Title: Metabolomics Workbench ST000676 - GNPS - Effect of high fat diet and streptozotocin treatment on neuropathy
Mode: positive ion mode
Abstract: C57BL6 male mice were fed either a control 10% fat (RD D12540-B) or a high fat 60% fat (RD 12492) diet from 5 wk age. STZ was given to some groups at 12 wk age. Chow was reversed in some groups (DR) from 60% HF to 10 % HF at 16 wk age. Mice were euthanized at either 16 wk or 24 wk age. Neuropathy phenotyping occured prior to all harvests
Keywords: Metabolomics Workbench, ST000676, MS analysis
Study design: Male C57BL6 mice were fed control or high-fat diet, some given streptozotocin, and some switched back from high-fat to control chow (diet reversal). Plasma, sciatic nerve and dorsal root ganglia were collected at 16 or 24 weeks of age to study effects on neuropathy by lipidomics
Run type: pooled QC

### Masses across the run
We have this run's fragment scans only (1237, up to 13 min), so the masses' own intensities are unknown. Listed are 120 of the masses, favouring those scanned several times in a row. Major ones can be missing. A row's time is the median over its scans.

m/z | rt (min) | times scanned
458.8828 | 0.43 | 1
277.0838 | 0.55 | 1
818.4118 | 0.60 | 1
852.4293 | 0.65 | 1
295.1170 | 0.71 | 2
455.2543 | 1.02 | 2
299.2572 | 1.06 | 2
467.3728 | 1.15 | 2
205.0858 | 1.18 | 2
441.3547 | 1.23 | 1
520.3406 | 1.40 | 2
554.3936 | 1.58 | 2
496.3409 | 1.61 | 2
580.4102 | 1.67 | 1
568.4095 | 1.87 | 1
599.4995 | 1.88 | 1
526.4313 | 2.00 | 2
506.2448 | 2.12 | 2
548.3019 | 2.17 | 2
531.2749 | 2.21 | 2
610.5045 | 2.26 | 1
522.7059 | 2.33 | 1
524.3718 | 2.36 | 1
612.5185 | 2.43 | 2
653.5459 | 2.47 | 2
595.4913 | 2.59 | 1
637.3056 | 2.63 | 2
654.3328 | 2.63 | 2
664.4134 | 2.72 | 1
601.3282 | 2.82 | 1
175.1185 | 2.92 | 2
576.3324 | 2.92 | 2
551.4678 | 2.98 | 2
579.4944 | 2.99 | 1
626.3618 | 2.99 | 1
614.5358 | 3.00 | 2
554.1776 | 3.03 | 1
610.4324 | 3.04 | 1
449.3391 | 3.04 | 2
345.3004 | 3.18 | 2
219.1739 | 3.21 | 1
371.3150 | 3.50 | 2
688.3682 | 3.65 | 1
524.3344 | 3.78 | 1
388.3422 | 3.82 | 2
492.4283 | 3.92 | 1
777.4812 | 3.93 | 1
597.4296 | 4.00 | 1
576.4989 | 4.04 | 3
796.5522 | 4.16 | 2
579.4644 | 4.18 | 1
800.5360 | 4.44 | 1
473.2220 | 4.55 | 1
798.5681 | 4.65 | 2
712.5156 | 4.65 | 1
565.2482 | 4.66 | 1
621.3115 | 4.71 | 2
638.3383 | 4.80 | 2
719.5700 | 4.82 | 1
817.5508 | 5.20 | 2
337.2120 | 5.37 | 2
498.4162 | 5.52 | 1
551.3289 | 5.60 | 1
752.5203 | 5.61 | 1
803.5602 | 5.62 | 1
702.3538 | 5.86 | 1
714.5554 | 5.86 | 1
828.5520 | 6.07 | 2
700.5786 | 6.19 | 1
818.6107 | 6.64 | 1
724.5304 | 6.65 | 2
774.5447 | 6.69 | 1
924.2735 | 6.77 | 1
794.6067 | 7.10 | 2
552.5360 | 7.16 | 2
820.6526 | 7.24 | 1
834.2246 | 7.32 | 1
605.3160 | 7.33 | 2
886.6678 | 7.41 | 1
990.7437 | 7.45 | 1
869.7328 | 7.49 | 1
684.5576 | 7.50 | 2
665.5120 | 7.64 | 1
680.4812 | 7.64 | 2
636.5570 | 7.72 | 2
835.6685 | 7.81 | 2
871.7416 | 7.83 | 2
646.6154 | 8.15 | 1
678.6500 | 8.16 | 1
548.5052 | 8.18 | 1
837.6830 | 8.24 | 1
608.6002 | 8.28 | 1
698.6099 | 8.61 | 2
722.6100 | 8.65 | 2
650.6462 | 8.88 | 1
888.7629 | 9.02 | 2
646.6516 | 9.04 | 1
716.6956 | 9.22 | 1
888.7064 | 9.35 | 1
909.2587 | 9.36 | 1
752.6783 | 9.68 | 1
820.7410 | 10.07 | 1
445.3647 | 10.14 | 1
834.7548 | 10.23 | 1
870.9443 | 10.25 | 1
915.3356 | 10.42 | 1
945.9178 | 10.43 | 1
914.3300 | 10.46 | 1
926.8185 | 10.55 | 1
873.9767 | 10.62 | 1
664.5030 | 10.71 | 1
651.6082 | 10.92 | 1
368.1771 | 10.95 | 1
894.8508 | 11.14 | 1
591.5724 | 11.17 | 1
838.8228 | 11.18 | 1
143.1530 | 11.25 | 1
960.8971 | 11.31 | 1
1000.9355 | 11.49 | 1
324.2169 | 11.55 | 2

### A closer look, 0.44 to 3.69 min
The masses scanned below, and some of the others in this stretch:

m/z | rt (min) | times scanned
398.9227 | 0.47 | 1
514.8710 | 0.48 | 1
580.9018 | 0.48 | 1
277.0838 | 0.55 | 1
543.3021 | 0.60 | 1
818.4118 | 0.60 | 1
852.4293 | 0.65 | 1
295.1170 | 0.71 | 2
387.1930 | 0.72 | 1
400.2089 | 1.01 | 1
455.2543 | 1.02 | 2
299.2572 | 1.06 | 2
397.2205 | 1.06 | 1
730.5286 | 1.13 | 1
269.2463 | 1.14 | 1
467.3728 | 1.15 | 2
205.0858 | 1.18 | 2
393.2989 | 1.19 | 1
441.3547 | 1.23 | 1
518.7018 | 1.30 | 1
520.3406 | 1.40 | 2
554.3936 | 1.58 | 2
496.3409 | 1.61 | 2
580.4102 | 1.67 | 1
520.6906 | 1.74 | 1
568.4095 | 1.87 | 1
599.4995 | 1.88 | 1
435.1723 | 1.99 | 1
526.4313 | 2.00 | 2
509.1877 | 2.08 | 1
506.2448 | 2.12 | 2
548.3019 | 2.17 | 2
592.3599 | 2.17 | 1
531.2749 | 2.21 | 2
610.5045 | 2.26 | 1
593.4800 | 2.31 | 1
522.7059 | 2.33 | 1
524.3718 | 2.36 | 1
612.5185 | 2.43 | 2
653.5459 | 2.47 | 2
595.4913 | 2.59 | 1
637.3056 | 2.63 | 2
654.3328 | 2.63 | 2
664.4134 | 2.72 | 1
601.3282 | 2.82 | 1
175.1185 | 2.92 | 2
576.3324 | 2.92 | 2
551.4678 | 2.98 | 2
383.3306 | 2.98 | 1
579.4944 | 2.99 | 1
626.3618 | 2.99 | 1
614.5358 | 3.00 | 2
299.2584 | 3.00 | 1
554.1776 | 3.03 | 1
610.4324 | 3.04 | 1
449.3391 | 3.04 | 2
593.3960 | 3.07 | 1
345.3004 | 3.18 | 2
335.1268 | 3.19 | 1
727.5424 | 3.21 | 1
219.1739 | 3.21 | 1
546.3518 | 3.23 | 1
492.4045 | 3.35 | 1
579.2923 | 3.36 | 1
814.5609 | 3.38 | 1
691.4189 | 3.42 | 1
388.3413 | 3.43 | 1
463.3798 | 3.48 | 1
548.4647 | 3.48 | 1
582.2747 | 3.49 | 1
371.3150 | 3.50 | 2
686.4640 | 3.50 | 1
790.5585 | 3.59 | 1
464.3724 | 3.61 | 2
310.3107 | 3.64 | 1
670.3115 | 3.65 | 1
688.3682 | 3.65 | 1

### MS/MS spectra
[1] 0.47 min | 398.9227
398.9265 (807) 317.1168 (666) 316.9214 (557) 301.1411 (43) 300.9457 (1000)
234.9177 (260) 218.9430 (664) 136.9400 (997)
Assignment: Reads as inorganic or metal-containing ion. Confidence 0.80.

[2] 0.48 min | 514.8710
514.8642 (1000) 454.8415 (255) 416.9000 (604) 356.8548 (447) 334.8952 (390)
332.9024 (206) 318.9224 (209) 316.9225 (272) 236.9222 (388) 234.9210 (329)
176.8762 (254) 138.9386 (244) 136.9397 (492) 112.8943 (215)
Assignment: Reads as inorganic or metal-containing ion. Confidence 0.65.

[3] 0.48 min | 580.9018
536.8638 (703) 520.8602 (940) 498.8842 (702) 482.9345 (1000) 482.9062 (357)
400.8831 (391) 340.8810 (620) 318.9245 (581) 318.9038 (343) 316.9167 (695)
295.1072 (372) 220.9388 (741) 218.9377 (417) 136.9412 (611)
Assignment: Reads as inorganic or metal-containing ion. Confidence 0.65.

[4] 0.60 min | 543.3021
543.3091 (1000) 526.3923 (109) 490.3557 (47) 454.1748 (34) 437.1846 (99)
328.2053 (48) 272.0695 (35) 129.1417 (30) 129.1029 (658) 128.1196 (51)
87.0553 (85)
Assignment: Low-mass fragments fit 129.1029 C6H13N2O+, 87.0553 C3H7N2O+. Formula: undetermined. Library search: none.

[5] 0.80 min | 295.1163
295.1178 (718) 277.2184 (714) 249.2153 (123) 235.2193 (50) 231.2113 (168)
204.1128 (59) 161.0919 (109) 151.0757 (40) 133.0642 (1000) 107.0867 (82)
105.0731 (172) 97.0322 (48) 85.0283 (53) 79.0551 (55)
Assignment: Tentative composition C15H19O6+. This spectrum alone may not be enough to confirm it.

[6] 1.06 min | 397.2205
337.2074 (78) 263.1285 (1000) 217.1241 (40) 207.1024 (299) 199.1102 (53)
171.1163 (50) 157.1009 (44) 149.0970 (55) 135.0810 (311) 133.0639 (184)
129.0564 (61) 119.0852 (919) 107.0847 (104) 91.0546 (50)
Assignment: Low-mass fragments fit 171.1163 C13H15+, 135.0810 C9H11O+, 119.0852 C9H11+, 107.0847 C8H11+. Formula: undetermined. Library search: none.

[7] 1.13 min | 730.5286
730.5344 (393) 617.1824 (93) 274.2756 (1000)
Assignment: Tentative composition C44H68N5O4+.

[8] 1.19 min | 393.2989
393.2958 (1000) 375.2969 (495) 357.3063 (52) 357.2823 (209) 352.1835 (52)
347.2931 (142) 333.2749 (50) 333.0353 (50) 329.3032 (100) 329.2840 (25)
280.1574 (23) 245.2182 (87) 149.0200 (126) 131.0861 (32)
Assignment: Neutral losses: CH2O2 to 347.2931. Low-mass fragments fit 131.0861 C10H11+. Formula: undetermined. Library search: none.

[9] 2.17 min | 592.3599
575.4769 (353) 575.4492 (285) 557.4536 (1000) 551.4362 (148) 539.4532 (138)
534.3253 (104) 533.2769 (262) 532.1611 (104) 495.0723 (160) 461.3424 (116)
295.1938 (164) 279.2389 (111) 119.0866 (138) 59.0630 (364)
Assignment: Tentative composition C27H56NNaO9P+. Another ion of the same compound would help confirm this.

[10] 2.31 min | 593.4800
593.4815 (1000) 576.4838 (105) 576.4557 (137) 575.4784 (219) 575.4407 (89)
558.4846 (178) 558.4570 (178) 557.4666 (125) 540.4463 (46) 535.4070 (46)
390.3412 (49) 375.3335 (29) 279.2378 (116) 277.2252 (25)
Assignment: Tentative composition C36H65O6+. This spectrum alone may not be enough to confirm it.

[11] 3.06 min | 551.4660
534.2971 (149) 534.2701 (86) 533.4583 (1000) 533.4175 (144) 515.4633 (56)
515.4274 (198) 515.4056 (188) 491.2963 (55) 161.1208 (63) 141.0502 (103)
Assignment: Tentative formulas, best first: C34H63O5+, score 0.59. If right, neutral C34H62O5, [M+H]+. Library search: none.

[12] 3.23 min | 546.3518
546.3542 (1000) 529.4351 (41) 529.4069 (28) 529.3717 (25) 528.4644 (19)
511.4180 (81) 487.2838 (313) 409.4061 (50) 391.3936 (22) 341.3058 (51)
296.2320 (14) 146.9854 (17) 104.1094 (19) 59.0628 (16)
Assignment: Tentative composition C26H54NNaO7P+.

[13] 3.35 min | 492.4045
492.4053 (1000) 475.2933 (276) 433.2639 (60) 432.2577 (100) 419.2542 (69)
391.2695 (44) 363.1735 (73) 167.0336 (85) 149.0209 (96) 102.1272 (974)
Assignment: Tentative composition C30H54NO4+. A better scan would help confirm this. Confidence 0.79.
Assigned peaks:
167.0336 C8H7O4+
492.4053 C30H54NO4+ precursor

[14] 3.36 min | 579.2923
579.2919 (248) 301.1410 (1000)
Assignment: Tentative composition C32H44NaO8+. Confidence 0.90.
Assigned peaks:
301.1410 C16H22NaO4+
579.2919 C32H44NaO8+ precursor

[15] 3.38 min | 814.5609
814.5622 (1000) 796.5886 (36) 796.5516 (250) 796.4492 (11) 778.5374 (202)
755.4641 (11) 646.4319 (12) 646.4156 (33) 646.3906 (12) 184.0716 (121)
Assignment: Tentative composition C44H81NO10P+. A better scan would help confirm this. Confidence 0.72.
Assigned peaks:
778.5374 C44H77NO8P+
796.5516 C44H79NO9P+
814.5622 C44H81NO10P+ precursor

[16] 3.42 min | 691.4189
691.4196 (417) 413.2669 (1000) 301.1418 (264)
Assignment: Composition C40H60NaO8+; not identified further. A better scan would help confirm this. Confidence 0.93.

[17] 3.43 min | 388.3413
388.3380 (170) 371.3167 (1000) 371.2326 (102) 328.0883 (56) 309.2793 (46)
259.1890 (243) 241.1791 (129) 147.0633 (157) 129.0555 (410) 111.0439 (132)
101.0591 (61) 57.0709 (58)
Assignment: Likely Di(2-ethylhexyl) adipate, CCCCC(CC)COC(=O)CCCCC(=O)OCC(CC)CCCC (C22H42O4, [M+NH4]+). Confidence 0.84. Class: Fatty Acyls.
Structure candidates for C22H42O4 [M+NH4]+, most likely first:
Di(2-ethylhexyl) adipate, CCCCC(CC)COC(=O)CCCCC(=O)OCC(CC)CCCC 0.84
Dioctyl adipate, CCCCCCCCOC(=O)CCCCC(=O)OCCCCCCCC 0.07
something else 0.09
Assigned peaks:
101.0591 C5H9O2+
111.0439 C6H7O2+
129.0555 C6H9O3+
259.1890 C14H27O4+ (*OC(=O)CCCCC(=O)OCC(CC)CCCC)
309.2793 C20H37O2+
371.3167 C22H43O4+
388.3380 C22H46NO4+ precursor

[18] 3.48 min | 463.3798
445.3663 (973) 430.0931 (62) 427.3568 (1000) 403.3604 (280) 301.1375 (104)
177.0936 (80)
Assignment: Neutral losses: 2 H2O to 427.3568. Tentative formulas, best first: C29H51O4+, score 0.90. If right, neutral C29H50O4, [M+H]+. If C29H51O4+: fragment formulas: 445.3663 C29H49O3+, 427.3568 C29H47O2+. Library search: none.

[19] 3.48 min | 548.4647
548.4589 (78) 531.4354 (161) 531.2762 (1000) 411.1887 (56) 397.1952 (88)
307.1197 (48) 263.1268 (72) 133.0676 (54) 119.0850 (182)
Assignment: Neutral losses: NH3 to 531.4354. Low-mass fragments fit 119.0850 C9H11+. Formula: undetermined. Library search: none.

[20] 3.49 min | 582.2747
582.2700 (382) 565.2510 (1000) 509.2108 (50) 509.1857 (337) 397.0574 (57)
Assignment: Tentative composition C29H46NO7P2+. Confidence 0.59.
Assigned peaks:
509.1857 C25H35O7P2+
565.2510 C29H43O7P2+
582.2700 C29H46NO7P2+ precursor

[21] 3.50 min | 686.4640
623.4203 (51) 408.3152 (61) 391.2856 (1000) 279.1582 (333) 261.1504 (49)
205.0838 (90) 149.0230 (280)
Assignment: Tentative composition C40H64NO8+. Another ion of the same compound would help confirm this. Confidence 0.86.
Assigned peaks:
149.0230 C8H5O3+
279.1582 C16H23O4+
391.2856 C24H39O4+

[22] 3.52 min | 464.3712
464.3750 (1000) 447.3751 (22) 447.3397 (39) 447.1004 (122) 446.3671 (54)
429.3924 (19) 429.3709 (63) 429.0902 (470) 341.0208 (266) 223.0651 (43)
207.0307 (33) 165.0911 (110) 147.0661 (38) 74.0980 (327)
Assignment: Reads as siloxane background ion. Confidence 0.95.

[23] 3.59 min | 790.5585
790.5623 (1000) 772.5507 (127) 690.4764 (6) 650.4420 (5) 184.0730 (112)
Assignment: Tentative composition C42H81NO10P+. Confidence 0.90. Class: Glycerophospholipids.
Assigned peaks:
184.0730 C5H15NO4P+
650.4420 C33H65NO9P+
772.5507 C42H79NO9P+
790.5623 C42H81NO10P+ precursor

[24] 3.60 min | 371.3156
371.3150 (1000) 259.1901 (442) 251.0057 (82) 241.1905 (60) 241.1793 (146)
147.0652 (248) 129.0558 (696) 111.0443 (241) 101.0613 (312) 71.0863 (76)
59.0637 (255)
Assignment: Appears at about the same time as scan 17, and the two masses fit one molecule, C22H42O4, as [M+NH4]+ there and [M+H]+ here. That would make the ion C22H43O4+.

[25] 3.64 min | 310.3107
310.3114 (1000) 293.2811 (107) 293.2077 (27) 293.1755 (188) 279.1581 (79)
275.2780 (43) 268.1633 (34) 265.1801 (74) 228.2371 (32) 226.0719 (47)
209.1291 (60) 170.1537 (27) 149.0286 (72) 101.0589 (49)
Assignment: Tentative composition C20H40NO+.

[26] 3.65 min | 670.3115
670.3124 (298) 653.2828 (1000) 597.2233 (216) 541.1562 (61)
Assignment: Neutral losses: NH3 to 653.2828. Tentative formulas, best first: C36H45N3NaO8+, score 0.17; C36H43F3N3O6+, score 0.11; C37H47F2NO6P+, score 0.10. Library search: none.

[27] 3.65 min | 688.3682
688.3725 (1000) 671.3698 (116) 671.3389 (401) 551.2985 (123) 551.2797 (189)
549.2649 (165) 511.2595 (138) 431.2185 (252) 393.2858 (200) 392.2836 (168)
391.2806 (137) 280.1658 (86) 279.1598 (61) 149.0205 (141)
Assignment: Neutral losses: NH3 to 671.3389. Formula: undetermined. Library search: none.

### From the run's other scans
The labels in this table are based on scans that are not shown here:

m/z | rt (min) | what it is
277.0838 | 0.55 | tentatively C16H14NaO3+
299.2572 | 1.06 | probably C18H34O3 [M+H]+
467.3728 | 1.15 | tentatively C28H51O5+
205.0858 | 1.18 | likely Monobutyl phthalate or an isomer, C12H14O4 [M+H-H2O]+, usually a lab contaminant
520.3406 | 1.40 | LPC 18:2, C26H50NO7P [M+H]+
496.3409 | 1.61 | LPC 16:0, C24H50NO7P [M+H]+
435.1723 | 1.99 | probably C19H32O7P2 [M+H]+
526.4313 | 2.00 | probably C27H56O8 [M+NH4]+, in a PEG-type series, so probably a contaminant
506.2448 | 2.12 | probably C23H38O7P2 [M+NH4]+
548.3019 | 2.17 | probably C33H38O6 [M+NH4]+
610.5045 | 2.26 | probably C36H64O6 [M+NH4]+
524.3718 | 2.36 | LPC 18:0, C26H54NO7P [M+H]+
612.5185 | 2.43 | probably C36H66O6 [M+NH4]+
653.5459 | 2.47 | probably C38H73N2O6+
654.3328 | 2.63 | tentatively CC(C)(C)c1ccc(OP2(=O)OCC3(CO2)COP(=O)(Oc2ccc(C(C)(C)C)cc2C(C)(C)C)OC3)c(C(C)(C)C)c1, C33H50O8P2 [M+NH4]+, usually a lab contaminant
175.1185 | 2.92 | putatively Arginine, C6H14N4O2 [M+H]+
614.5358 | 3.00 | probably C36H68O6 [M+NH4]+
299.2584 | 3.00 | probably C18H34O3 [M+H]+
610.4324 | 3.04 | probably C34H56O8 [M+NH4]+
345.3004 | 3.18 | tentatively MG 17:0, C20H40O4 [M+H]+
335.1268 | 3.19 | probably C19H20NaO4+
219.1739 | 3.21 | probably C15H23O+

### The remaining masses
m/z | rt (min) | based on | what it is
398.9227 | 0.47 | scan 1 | probably an inorganic or metal-containing ion
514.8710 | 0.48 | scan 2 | probably an inorganic or metal-containing ion
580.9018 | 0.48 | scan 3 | probably an inorganic or metal-containing ion
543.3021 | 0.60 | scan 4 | unknown
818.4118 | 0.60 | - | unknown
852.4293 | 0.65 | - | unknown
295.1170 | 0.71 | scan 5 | tentatively C15H19O6+
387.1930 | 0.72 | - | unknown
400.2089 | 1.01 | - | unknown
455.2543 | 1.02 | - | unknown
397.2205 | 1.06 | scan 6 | unknown
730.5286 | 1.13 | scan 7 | tentatively C44H68N5O4+
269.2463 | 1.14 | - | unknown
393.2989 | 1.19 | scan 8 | unknown
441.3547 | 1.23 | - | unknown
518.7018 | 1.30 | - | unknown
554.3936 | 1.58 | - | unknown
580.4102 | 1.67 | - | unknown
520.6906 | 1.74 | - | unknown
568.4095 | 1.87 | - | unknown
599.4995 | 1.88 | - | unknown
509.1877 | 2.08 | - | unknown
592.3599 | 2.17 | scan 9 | tentatively C27H56NNaO9P+
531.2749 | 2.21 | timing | probably [M+H]+ of the molecule that gives 548.3019 (C33H38O6)
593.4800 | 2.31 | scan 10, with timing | probably [M+H]+ of the molecule that gives 610.5045 (C36H64O6)
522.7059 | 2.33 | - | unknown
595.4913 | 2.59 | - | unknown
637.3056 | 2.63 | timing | probably [M+H]+ of the molecule that gives 654.3328 (C33H50O8P2), usually a lab contaminant
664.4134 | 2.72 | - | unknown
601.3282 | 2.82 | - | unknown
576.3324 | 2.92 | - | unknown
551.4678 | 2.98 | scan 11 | unknown
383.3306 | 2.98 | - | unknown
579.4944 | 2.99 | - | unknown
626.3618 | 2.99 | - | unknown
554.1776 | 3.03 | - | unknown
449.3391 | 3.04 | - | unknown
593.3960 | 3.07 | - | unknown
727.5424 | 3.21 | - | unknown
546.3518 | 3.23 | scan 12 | tentatively C26H54NNaO7P+
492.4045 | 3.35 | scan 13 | tentatively C30H54NO4+
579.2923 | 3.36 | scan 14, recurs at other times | tentatively C32H44NaO8+ (perhaps background, or a peak's tail)
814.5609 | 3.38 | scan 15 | tentatively C44H81NO10P+
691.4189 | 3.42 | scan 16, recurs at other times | probably C40H60NaO8+ (perhaps background, or a peak's tail)
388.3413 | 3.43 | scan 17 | likely Di(2-ethylhexyl) adipate, C22H42O4 [M+NH4]+, usually a lab contaminant
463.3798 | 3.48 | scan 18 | unknown
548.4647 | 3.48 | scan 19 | unknown
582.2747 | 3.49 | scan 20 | tentatively C29H46NO7P2+
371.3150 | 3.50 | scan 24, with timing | probably [M+H]+ of the molecule that gives 388.3413 (likely Di(2-ethylhexyl) adipate), usually a lab contaminant
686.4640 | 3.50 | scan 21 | tentatively C40H64NO8+
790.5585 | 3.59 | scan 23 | tentatively C42H81NO10P+
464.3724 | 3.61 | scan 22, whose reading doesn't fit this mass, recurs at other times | unknown (perhaps background, or a peak's tail)
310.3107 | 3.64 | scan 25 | tentatively C20H40NO+
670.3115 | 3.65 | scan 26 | unknown
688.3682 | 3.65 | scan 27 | unknown

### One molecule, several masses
- At 2.17 min, 2 masses probably come from one molecule, C33H38O6: 548.3019 [M+NH4]+ and 531.2749 [M+H]+.
- At 2.26 min, 2 masses probably come from one molecule, C36H64O6: 610.5045 [M+NH4]+ and 593.4800 [M+H]+.
- At 2.63 min, 2 masses probably come from one molecule, tentatively CC(C)(C)c1ccc(OP2(=O)OCC3(CO2)COP(=O)(Oc2ccc(C(C)(C)C)cc2C(C)(C)C)OC3)c(C(C)(C)C)c1 (C33H50O8P2), usually a lab contaminant: 654.3328 [M+NH4]+ and 637.3056 [M+H]+.
- At 3.43 min, 2 masses probably come from one molecule, likely Di(2-ethylhexyl) adipate (C22H42O4), usually a lab contaminant: 388.3413 [M+NH4]+ and 371.3150 [M+H]+.